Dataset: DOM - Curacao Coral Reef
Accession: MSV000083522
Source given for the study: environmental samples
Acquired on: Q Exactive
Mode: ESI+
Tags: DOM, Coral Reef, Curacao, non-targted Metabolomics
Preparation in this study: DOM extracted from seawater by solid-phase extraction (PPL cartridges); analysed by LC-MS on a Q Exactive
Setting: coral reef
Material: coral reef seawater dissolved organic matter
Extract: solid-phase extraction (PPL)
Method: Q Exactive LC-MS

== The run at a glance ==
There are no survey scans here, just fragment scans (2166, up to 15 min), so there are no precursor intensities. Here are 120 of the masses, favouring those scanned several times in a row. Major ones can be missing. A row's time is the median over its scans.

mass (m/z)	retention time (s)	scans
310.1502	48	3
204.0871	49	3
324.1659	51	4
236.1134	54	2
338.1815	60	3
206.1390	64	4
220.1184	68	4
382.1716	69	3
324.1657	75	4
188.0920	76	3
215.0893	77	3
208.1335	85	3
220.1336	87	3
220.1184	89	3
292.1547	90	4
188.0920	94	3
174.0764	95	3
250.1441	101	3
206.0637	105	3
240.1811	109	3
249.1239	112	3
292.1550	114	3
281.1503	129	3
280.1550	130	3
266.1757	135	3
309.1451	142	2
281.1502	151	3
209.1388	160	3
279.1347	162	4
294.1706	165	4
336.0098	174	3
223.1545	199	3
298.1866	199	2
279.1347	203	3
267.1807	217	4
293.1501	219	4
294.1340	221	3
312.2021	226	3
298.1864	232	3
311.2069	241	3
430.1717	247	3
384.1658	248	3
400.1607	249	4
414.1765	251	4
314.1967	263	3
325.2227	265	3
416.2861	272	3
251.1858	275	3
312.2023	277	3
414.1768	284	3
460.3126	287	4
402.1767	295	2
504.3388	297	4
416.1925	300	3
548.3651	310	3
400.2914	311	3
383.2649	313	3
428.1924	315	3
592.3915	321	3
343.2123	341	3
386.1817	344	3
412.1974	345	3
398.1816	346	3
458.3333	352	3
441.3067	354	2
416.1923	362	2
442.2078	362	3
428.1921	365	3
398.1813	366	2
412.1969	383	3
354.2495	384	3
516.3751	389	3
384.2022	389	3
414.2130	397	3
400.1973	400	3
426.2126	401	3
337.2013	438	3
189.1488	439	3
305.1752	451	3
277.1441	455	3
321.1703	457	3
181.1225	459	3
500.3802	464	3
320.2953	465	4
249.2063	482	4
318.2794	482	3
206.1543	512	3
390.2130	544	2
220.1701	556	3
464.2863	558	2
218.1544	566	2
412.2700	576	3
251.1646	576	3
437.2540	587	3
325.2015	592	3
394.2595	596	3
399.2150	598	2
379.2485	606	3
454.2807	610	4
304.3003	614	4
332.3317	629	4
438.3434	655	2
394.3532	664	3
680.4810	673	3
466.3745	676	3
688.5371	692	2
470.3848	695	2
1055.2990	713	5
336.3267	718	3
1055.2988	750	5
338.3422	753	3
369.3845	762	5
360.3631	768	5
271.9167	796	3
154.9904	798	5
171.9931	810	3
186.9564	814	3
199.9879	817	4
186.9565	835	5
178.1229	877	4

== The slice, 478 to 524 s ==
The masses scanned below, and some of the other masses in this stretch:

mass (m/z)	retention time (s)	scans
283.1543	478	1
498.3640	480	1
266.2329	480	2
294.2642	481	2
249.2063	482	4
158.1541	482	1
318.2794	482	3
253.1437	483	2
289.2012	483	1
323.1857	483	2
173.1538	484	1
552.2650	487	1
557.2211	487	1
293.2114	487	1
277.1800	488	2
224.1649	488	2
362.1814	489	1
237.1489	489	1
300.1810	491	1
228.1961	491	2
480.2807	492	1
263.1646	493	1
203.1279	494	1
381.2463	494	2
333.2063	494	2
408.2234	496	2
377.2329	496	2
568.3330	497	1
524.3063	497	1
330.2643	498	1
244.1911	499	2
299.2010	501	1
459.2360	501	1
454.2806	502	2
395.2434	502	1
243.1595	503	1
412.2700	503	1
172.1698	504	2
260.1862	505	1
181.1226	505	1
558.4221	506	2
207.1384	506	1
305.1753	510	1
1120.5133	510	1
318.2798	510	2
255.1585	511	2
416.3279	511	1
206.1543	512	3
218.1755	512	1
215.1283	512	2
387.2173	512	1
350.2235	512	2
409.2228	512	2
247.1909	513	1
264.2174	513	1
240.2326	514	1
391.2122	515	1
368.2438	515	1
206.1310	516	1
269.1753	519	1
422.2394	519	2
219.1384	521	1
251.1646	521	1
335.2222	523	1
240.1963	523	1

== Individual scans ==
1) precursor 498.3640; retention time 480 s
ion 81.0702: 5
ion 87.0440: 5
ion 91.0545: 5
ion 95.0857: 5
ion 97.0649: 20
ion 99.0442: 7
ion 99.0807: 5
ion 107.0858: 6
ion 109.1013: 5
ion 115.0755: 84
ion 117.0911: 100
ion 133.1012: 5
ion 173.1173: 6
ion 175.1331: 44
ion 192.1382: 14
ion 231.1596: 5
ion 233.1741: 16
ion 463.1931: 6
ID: Likely formula C24H48O9 ([M+NH4]+, ion C24H52NO9+).
Peak assignments: m/z 81.0702 C6H9+ | m/z 87.0440 C4H7O2+ | m/z 91.0545 C7H7+ | m/z 95.0857 C7H11+ | m/z 97.0649 C6H9O+ | m/z 99.0442 C5H7O2+ | m/z 99.0807 C6H11O+ | m/z 107.0858 C8H11+ | m/z 109.1013 C8H13+ | m/z 115.0755 C6H11O2+ | m/z 117.0911 C6H13O2+ | m/z 133.1012 C10H13+ | m/z 173.1173 C9H17O3+ | m/z 175.1331 C9H19O3+ | m/z 192.1382 C12H18NO+ | m/z 231.1596 C12H23O4+ | m/z 233.1741 C12H25O4+

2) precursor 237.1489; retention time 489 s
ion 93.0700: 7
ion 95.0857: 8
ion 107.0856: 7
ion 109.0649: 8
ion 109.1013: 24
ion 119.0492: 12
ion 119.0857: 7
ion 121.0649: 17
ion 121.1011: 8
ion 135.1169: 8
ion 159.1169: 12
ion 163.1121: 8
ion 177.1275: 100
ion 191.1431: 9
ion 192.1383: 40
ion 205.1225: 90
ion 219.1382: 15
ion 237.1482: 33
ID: Likely formula C14H20O3 ([M+H]+, ion C14H21O3+).
Peak assignments: m/z 93.0700 C7H9+ | m/z 95.0857 C7H11+ | m/z 107.0856 C8H11+ | m/z 109.0649 C7H9O+ | m/z 109.1013 C8H13+ | m/z 119.0492 C8H7O+ | m/z 119.0857 C9H11+ | m/z 121.0649 C8H9O+ | m/z 121.1011 C9H13+ | m/z 135.1169 C10H15+ | m/z 159.1169 C12H15+ | m/z 163.1121 C11H15O+ | m/z 177.1275 C12H17O+ | m/z 191.1431 C13H19O+ | m/z 205.1225 C13H17O2+ | m/z 219.1382 C14H19O2+ | m/z 237.1482 C14H21O3+ precursor

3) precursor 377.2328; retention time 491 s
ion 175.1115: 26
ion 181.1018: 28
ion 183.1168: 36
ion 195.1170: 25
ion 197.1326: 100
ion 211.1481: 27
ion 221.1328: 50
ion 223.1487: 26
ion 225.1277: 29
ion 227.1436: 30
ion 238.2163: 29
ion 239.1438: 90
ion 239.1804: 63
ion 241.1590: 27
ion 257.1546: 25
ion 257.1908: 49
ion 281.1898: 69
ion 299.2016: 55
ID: Likely formula C22H32O5 ([M+H]+, ion C22H33O5+).
Peak assignments: m/z 175.1115 C12H15O+ | m/z 181.1018 C14H13+ | m/z 183.1168 C14H15+ | m/z 195.1170 C15H15+ | m/z 197.1326 C15H17+ | m/z 211.1481 C16H19+ | m/z 227.1436 C16H19O+ | m/z 239.1804 C18H23+ | m/z 241.1590 C17H21O+ | m/z 257.1546 C17H21O2+ | m/z 257.1908 C18H25O+ | m/z 281.1898 C20H25O+ | m/z 299.2016 C20H27O2+

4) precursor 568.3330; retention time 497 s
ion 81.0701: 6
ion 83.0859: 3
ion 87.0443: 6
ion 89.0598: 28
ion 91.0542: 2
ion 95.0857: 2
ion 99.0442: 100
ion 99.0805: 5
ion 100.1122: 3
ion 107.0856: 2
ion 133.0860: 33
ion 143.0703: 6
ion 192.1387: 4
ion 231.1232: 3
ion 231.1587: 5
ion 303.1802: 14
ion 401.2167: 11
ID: Likely formula C26H46O12 ([M+NH4]+, ion C26H50NO12+).
Peak assignments: m/z 81.0701 C6H9+ | m/z 87.0443 C4H7O2+ | m/z 89.0598 C4H9O2+ | m/z 99.0442 C5H7O2+ | m/z 99.0805 C6H11O+ | m/z 133.0860 C6H13O3+ | m/z 143.0703 C7H11O3+ | m/z 192.1387 C12H18NO+ | m/z 231.1587 C12H23O4+ | m/z 303.1802 C15H27O6+

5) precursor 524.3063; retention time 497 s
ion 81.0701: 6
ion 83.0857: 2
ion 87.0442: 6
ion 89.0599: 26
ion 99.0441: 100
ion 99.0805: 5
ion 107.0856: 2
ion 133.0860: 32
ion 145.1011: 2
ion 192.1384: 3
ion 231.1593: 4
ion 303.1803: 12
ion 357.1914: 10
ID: Likely formula C24H42O11 ([M+NH4]+, ion C24H46NO11+).
Peak assignments: m/z 81.0701 C6H9+ | m/z 87.0442 C4H7O2+ | m/z 89.0599 C4H9O2+ | m/z 99.0441 C5H7O2+ | m/z 99.0805 C6H11O+ | m/z 133.0860 C6H13O3+ | m/z 303.1803 C15H27O6+

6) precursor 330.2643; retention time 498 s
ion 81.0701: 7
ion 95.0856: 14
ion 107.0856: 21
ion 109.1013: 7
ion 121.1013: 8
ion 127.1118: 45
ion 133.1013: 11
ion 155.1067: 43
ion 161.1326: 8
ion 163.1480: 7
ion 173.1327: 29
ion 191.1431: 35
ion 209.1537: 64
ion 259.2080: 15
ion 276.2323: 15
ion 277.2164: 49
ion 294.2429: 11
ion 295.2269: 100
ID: Likely formula C18H32O4 ([M+NH4]+, ion C18H36NO4+).
Peak assignments: m/z 81.0701 C6H9+ | m/z 95.0856 C7H11+ | m/z 107.0856 C8H11+ | m/z 109.1013 C8H13+ | m/z 121.1013 C9H13+ | m/z 127.1118 C8H15O+ | m/z 133.1013 C10H13+ | m/z 155.1067 C9H15O2+ | m/z 161.1326 C12H17+ | m/z 163.1480 C12H19+ | m/z 173.1327 C13H17+ | m/z 276.2323 C18H30NO+ | m/z 277.2164 C18H29O2+ | m/z 294.2429 C18H32NO2+ | m/z 295.2269 C18H31O3+

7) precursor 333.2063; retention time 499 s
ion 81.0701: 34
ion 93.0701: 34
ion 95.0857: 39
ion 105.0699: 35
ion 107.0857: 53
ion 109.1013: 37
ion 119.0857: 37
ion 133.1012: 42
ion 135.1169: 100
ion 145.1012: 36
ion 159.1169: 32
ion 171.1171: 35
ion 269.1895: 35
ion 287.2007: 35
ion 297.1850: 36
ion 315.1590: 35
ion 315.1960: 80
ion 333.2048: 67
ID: Composition C20H29O4+; not identified further.
Peak assignments: m/z 81.0701 C6H9+ | m/z 93.0701 C7H9+ | m/z 95.0857 C7H11+ | m/z 105.0699 C8H9+ | m/z 107.0857 C8H11+ | m/z 109.1013 C8H13+ | m/z 119.0857 C9H11+ | m/z 133.1012 C10H13+ | m/z 135.1169 C10H15+ | m/z 145.1012 C11H13+ | m/z 159.1169 C12H15+ | m/z 171.1171 C13H15+ | m/z 269.1895 C19H25O+ | m/z 287.2007 C19H27O2+ | m/z 297.1850 C20H25O2+ | m/z 315.1960 C20H27O3+ | m/z 333.2048 C20H29O4+ precursor

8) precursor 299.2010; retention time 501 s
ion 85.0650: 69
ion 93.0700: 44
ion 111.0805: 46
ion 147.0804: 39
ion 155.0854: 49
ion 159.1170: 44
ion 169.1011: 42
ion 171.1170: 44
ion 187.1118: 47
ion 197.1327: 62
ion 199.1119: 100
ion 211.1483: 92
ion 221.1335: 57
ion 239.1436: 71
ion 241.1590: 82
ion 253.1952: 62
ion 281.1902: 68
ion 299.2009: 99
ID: Composition C20H27O2+; not identified further.
Peak assignments: m/z 85.0650 C5H9O+ | m/z 93.0700 C7H9+ | m/z 111.0805 C7H11O+ | m/z 147.0804 C10H11O+ | m/z 155.0854 C12H11+ | m/z 159.1170 C12H15+ | m/z 169.1011 C13H13+ | m/z 171.1170 C13H15+ | m/z 187.1118 C13H15O+ | m/z 197.1327 C15H17+ | m/z 199.1119 C14H15O+ | m/z 211.1483 C16H19+ | m/z 221.1335 C17H17+ | m/z 239.1436 C17H19O+ | m/z 241.1590 C17H21O+ | m/z 253.1952 C19H25+ | m/z 281.1902 C20H25O+ | m/z 299.2009 C20H27O2+ precursor

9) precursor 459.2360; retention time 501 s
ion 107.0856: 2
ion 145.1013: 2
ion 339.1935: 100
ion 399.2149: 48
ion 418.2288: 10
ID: Likely formula C24H36O7 ([M+Na]+, ion C24H36NaO7+).
Chance of each structure for C24H36O7 [M+Na]+: C=C1CC2OC3C4C(CC(C)C(OC(C)=O)C24)C(C)COC3(C)C(OC(C)=O)CC1O: 8% | CC(=O)OC1(C)CCC(=O)C(C)=CC2OC1C1C(C(C)C)C(O)CC(C)(OC(C)=O)C21 (in silico): 3% | hirsutalin K, C=C1CC2(O)OC(C3C(C(C)C)CCC(C)(OC(C)=O)C32)C(C)(OC(C)=O)CCC1=O: 3% | something else: 86%
Peak assignments: m/z 339.1935 C20H28NaO3+ | m/z 399.2149 C22H32NaO5+

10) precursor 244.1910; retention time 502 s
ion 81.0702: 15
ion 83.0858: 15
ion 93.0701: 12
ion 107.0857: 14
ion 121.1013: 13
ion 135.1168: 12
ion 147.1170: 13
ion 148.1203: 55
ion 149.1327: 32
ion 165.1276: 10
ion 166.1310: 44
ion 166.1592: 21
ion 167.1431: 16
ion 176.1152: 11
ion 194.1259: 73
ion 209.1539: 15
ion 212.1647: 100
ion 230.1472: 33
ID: Ion formula probably C13H26NO3+.
Peak assignments: m/z 81.0702 C6H9+ | m/z 83.0858 C6H11+ | m/z 93.0701 C7H9+ | m/z 107.0857 C8H11+ | m/z 121.1013 C9H13+ | m/z 135.1168 C10H15+ | m/z 147.1170 C11H15+ | m/z 149.1327 C11H17+ | m/z 165.1276 C11H17O+ | m/z 166.1592 C11H20N+ | m/z 167.1431 C11H19O+ | m/z 209.1539 C13H21O2+ | m/z 212.1647 C12H22NO2+

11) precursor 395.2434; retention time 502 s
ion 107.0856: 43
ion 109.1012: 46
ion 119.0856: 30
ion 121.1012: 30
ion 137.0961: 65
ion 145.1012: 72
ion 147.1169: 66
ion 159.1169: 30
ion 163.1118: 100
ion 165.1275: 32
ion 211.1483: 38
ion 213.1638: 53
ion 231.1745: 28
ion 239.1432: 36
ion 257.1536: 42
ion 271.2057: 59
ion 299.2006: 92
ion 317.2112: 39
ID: Likely formula C22H34O6 ([M+H]+, ion C22H35O6+).
Peak assignments: m/z 107.0856 C8H11+ | m/z 109.1012 C8H13+ | m/z 119.0856 C9H11+ | m/z 121.1012 C9H13+ | m/z 137.0961 C9H13O+ | m/z 145.1012 C11H13+ | m/z 147.1169 C11H15+ | m/z 159.1169 C12H15+ | m/z 163.1118 C11H15O+ | m/z 165.1275 C11H17O+ | m/z 211.1483 C16H19+ | m/z 213.1638 C16H21+ | m/z 231.1745 C16H23O+ | m/z 271.2057 C19H27O+ | m/z 299.2006 C20H27O2+ | m/z 317.2112 C20H29O3+

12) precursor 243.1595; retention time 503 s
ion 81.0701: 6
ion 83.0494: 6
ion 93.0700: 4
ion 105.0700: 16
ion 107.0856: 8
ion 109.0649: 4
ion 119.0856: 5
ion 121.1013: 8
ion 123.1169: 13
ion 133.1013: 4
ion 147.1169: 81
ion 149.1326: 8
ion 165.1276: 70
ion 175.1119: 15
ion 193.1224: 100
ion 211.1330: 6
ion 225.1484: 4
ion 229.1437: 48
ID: Composition C13H23O4+; not identified further.
Peak assignments: m/z 81.0701 C6H9+ | m/z 83.0494 C5H7O+ | m/z 93.0700 C7H9+ | m/z 105.0700 C8H9+ | m/z 107.0856 C8H11+ | m/z 119.0856 C9H11+ | m/z 121.1013 C9H13+ | m/z 123.1169 C9H15+ | m/z 147.1169 C11H15+ | m/z 149.1326 C11H17+ | m/z 165.1276 C11H17O+ | m/z 175.1119 C12H15O+ | m/z 193.1224 C12H17O2+ | m/z 211.1330 C12H19O3+ | m/z 225.1484 C13H21O3+ | m/z 229.1437 C12H21O4+

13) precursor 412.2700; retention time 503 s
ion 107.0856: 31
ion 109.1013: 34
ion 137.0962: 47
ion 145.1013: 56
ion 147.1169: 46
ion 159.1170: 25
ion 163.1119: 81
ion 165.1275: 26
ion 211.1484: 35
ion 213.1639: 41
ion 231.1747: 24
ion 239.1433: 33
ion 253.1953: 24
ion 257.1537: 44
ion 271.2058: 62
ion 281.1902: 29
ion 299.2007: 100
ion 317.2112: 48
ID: Appears at about the same time as scan 11, and the two masses fit one molecule, C22H34O6, as [M+H]+ there and [M+NH4]+ here. That would make the ion C22H38NO6+.
Peak assignments: m/z 107.0856 C8H11+ | m/z 109.1013 C8H13+ | m/z 137.0962 C9H13O+ | m/z 145.1013 C11H13+ | m/z 147.1169 C11H15+ | m/z 159.1170 C12H15+ | m/z 163.1119 C11H15O+ | m/z 165.1275 C11H17O+ | m/z 211.1484 C16H19+ | m/z 213.1639 C16H21+ | m/z 231.1747 C16H23O+ | m/z 253.1953 C19H25+ | m/z 271.2058 C19H27O+ | m/z 281.1902 C20H25O+ | m/z 299.2007 C20H27O2+ | m/z 317.2112 C20H29O3+

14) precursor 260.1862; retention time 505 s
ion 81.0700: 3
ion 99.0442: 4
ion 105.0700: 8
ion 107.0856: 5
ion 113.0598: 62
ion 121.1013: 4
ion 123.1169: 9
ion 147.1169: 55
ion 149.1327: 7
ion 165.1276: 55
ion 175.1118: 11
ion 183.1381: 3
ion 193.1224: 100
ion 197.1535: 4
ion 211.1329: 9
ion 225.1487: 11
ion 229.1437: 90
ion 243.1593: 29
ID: Composition C13H26NO4+; not identified further.
Peak assignments: m/z 105.0700 C8H9+ | m/z 107.0856 C8H11+ | m/z 113.0598 C6H9O2+ | m/z 121.1013 C9H13+ | m/z 123.1169 C9H15+ | m/z 147.1169 C11H15+ | m/z 149.1327 C11H17+ | m/z 165.1276 C11H17O+ | m/z 175.1118 C12H15O+ | m/z 193.1224 C12H17O2+ | m/z 197.1535 C12H21O2+ | m/z 211.1329 C12H19O3+ | m/z 225.1487 C13H21O3+ | m/z 229.1437 C12H21O4+ | m/z 243.1593 C13H23O4+

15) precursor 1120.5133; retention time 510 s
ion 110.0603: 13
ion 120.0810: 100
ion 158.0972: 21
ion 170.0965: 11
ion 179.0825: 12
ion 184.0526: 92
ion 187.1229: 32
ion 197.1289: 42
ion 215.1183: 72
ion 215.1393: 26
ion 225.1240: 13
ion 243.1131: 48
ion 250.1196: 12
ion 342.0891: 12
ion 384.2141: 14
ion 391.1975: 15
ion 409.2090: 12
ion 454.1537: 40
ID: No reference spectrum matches. Formula: undetermined. Small ions: 170.0965 C12H12N+, 120.0810 C8H10N+, 110.0603 C6H8NO+.

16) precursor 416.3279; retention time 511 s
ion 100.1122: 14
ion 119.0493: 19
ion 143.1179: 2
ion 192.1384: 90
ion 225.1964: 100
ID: Formula only (level 4): C25H41N3O2, [M+H]+.
Peak assignments: m/z 100.1122 C6H14N+ | m/z 119.0493 C8H7O+ | m/z 192.1384 C12H18NO+ | m/z 225.1964 C13H25N2O+

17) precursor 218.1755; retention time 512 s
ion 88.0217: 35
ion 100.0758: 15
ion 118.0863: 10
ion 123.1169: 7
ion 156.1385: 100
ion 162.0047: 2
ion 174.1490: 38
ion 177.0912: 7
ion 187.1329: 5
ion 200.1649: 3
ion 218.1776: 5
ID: Likely formula C11H23NO3 ([M+H]+, ion C11H24NO3+).
Peak assignments: m/z 100.0758 C5H10NO+ | m/z 118.0863 C5H12NO2+ | m/z 123.1169 C9H15+ | m/z 156.1385 C9H18NO+ | m/z 174.1490 C9H20NO2+ | m/z 187.1329 C10H19O3+ | m/z 218.1776 C11H24NO3+ precursor

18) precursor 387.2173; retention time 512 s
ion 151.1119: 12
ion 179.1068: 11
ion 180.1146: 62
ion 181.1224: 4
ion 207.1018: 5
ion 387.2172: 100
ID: Composition C23H31O5+; not identified further. Class: Pyrans.
Peak assignments: m/z 151.1119 C10H15O+ | m/z 179.1068 C11H15O2+ | m/z 180.1146 C11H16O2+• | m/z 181.1224 C11H17O2+ | m/z 207.1018 C12H15O3+ | m/z 387.2172 C23H31O5+ precursor

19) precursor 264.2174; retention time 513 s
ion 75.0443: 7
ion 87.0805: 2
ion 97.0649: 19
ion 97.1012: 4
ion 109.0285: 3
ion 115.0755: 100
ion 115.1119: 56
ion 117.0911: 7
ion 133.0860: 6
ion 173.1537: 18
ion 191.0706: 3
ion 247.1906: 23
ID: Likely formula C13H26O4 ([M+NH4]+, ion C13H30NO4+).
Peak assignments: m/z 75.0443 C3H7O2+ | m/z 97.0649 C6H9O+ | m/z 97.1012 C7H13+ | m/z 115.0755 C6H11O2+ | m/z 115.1119 C7H15O+ | m/z 117.0911 C6H13O2+ | m/z 133.0860 C6H13O3+ | m/z 173.1537 C10H21O2+ | m/z 247.1906 C13H27O4+

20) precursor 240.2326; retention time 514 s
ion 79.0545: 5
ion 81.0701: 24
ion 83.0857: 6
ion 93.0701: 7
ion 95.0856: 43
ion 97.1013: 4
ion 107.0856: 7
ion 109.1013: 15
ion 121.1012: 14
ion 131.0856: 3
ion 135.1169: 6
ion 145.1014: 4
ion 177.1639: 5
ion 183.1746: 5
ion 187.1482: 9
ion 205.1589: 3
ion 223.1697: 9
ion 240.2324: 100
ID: Composition C15H30NO+; not identified further.
Peak assignments: m/z 79.0545 C6H7+ | m/z 81.0701 C6H9+ | m/z 83.0857 C6H11+ | m/z 93.0701 C7H9+ | m/z 95.0856 C7H11+ | m/z 97.1013 C7H13+ | m/z 107.0856 C8H11+ | m/z 109.1013 C8H13+ | m/z 121.1012 C9H13+ | m/z 177.1639 C13H21+ | m/z 183.1746 C12H23O+ | m/z 240.2324 C15H30NO+ precursor

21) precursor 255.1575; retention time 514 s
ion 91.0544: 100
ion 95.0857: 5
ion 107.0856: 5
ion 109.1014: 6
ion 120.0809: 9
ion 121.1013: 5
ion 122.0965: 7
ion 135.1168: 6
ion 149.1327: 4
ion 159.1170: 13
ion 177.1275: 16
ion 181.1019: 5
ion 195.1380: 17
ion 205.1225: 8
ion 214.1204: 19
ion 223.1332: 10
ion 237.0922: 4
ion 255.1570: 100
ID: Likely formula C12H24O4 ([M+Na]+, ion C12H24NaO4+). Another ion of the same compound would help confirm this.
Peak assignments: m/z 91.0544 C7H7+ | m/z 95.0857 C7H11+ | m/z 107.0856 C8H11+ | m/z 109.1014 C8H13+ | m/z 121.1013 C9H13+ | m/z 135.1168 C10H15+ | m/z 149.1327 C11H17+ | m/z 159.1170 C12H15+ | m/z 177.1275 C12H17O+ | m/z 195.1380 C12H19O2+ | m/z 255.1570 C12H24NaO4+ precursor

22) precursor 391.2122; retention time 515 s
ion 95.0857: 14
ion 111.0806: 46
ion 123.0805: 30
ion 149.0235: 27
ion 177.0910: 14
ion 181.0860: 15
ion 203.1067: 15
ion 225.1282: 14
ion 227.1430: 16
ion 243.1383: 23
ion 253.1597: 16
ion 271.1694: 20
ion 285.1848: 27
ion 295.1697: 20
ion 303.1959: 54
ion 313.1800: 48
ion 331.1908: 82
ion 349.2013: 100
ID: Composition C22H31O6+; not identified further.
Peak assignments: m/z 95.0857 C7H11+ | m/z 111.0806 C7H11O+ | m/z 123.0805 C8H11O+ | m/z 149.0235 C8H5O3+ | m/z 177.0910 C11H13O2+ | m/z 181.0860 C10H13O3+ | m/z 203.1067 C13H15O2+ | m/z 225.1282 C16H17O+ | m/z 227.1430 C16H19O+ | m/z 243.1383 C16H19O2+ | m/z 253.1597 C18H21O+ | m/z 271.1694 C18H23O2+ | m/z 285.1848 C19H25O2+ | m/z 295.1697 C20H23O2+ | m/z 303.1959 C19H27O3+ | m/z 313.1800 C20H25O3+ | m/z 331.1908 C20H27O4+ | m/z 349.2013 C20H29O5+

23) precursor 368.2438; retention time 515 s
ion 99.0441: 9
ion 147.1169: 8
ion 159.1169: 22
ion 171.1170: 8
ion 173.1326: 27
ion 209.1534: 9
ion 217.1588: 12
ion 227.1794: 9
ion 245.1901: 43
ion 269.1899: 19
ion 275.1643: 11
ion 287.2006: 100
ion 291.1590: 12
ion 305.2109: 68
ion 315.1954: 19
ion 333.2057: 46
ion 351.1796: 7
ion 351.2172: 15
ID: Likely formula C20H30O5 ([M+NH4]+, ion C20H34NO5+).
Peak assignments: m/z 99.0441 C5H7O2+ | m/z 147.1169 C11H15+ | m/z 159.1169 C12H15+ | m/z 171.1170 C13H15+ | m/z 173.1326 C13H17+ | m/z 209.1534 C13H21O2+ | m/z 217.1588 C15H21O+ | m/z 227.1794 C17H23+ | m/z 245.1901 C17H25O+ | m/z 269.1899 C19H25O+ | m/z 275.1643 C17H23O3+ | m/z 287.2006 C19H27O2+ | m/z 291.1590 C17H23O4+ | m/z 305.2109 C19H29O3+ | m/z 315.1954 C20H27O3+ | m/z 333.2057 C20H29O4+ | m/z 351.2172 C20H31O5+

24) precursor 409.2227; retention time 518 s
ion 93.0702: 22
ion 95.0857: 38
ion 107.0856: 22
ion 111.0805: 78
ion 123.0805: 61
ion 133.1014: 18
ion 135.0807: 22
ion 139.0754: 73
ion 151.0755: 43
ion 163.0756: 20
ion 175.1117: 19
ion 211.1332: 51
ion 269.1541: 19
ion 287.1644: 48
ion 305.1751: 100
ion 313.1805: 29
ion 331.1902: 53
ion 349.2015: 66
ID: Likely formula C22H32O7 ([M+H]+, ion C22H33O7+).
Peak assignments: m/z 93.0702 C7H9+ | m/z 95.0857 C7H11+ | m/z 107.0856 C8H11+ | m/z 111.0805 C7H11O+ | m/z 123.0805 C8H11O+ | m/z 133.1014 C10H13+ | m/z 135.0807 C9H11O+ | m/z 139.0754 C8H11O2+ | m/z 151.0755 C9H11O2+ | m/z 163.0756 C10H11O2+ | m/z 175.1117 C12H15O+ | m/z 211.1332 C12H19O3+ | m/z 287.1644 C18H23O3+ | m/z 305.1751 C18H25O4+ | m/z 313.1805 C20H25O3+ | m/z 331.1902 C20H27O4+ | m/z 349.2015 C20H29O5+

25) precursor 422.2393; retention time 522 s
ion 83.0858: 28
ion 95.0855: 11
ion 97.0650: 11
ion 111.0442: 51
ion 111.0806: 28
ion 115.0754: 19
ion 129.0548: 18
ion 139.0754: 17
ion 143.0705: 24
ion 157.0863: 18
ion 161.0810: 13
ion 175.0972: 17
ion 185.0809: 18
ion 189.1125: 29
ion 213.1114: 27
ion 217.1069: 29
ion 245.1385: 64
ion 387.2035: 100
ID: Likely formula C19H32O9 ([M+NH4]+, ion C19H36NO9+).
Peak assignments: m/z 83.0858 C6H11+ | m/z 95.0855 C7H11+ | m/z 97.0650 C6H9O+ | m/z 111.0442 C6H7O2+ | m/z 111.0806 C7H11O+ | m/z 115.0754 C6H11O2+ | m/z 129.0548 C6H9O3+ | m/z 139.0754 C8H11O2+ | m/z 143.0705 C7H11O3+ | m/z 157.0863 C8H13O3+ | m/z 161.0810 C7H13O4+ | m/z 175.0972 C8H15O4+ | m/z 185.0809 C9H13O4+ | m/z 189.1125 C9H17O4+ | m/z 213.1114 C11H17O4+ | m/z 217.1069 C10H17O5+ | m/z 245.1385 C12H21O5+

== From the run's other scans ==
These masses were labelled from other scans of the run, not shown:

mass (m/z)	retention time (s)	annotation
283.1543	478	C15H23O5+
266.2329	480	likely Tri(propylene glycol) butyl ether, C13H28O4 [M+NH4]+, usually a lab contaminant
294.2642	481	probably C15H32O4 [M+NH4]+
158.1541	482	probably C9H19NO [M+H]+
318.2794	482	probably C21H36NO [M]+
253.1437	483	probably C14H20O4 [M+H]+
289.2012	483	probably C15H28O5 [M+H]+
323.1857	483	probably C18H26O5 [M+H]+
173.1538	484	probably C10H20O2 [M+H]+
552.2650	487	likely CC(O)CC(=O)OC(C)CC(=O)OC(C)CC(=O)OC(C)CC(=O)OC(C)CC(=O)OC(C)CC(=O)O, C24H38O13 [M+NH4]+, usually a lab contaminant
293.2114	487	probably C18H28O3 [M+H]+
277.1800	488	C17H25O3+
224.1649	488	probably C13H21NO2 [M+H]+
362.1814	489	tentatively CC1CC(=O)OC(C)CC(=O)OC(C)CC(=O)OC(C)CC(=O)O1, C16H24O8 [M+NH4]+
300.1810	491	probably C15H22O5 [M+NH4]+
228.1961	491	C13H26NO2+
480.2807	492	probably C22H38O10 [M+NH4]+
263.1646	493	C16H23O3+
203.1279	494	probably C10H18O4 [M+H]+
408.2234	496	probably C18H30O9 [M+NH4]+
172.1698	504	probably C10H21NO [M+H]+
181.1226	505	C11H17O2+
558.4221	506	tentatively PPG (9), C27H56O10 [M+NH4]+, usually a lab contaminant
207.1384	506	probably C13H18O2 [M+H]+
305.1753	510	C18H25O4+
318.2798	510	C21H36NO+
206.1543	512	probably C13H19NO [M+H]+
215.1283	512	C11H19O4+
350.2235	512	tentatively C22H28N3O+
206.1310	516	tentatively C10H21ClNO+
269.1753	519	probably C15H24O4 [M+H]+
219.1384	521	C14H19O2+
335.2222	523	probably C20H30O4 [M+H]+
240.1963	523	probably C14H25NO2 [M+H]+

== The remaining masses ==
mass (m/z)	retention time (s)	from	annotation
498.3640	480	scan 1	probably C24H48O9 [M+NH4]+
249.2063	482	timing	probably [M+H]+ of the molecule that gives 266.2329 (likely Tri(propylene glycol) butyl ether), usually a lab contaminant
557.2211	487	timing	probably [M+Na]+ of the molecule that gives 552.2650 (C24H38O13), usually a lab contaminant
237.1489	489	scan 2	probably C14H20O3 [M+H]+
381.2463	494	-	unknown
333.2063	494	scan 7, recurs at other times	C20H29O4+ (perhaps background, or a peak's tail)
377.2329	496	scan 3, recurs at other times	probably C22H32O5 [M+H]+ (perhaps background, or a peak's tail)
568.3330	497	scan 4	probably C26H46O12 [M+NH4]+
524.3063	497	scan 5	probably C24H42O11 [M+NH4]+
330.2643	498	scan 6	probably C18H32O4 [M+NH4]+
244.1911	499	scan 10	tentatively C13H26NO3+
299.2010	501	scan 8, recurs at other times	C20H27O2+ (perhaps background, or a peak's tail)
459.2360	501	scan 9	probably C24H36O7 [M+Na]+
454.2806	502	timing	probably [M+NH4]+ of the molecule that gives 459.2360 (C24H36O7)
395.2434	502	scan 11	probably C22H34O6 [M+H]+
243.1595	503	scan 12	C13H23O4+
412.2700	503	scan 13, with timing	probably [M+NH4]+ of the molecule that gives 395.2434 (C22H34O6)
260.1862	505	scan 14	C13H26NO4+
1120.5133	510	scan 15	unknown
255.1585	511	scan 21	probably C12H24O4 [M+Na]+
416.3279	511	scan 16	probably C25H41N3O2 [M+H]+
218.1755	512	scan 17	probably C11H23NO3 [M+H]+
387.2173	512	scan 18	C23H31O5+
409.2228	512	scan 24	probably C22H32O7 [M+H]+
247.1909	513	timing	probably [M+H]+ of the molecule that gives 264.2174 (C13H26O4)
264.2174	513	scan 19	probably C13H26O4 [M+NH4]+
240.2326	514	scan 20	C15H30NO+
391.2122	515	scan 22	C22H31O6+
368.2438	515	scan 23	probably C20H30O5 [M+NH4]+
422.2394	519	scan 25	probably C19H32O9 [M+NH4]+
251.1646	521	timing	probably [M+H-H2O]+ of the molecule that gives 269.1753 (C15H24O4)

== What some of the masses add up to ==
- At 480 s, 2 masses probably come from one molecule, likely Tri(propylene glycol) butyl ether (C13H28O4), usually a lab contaminant: 266.2329 [M+NH4]+ and 249.2063 [M+H]+.
- At 487 s, 2 masses probably come from one molecule, likely CC(O)CC(=O)OC(C)CC(=O)OC(C)CC(=O)OC(C)CC(=O)OC(C)CC(=O)OC(C)CC(=O)O (C24H38O13), usually a lab contaminant: 552.2650 [M+NH4]+ and 557.2211 [M+Na]+.
- At 501 s, 2 masses probably come from one molecule, C24H36O7: 459.2360 [M+Na]+ and 454.2806 [M+NH4]+.
- At 502 s, 2 masses probably come from one molecule, C22H34O6: 395.2434 [M+H]+ and 412.2700 [M+NH4]+.
- At 513 s, 2 masses probably come from one molecule, C13H26O4: 264.2174 [M+NH4]+ and 247.1909 [M+H]+.
- At 519 s, 2 masses probably come from one molecule, C15H24O4: 269.1753 [M+H]+ and 251.1646 [M+H-H2O]+.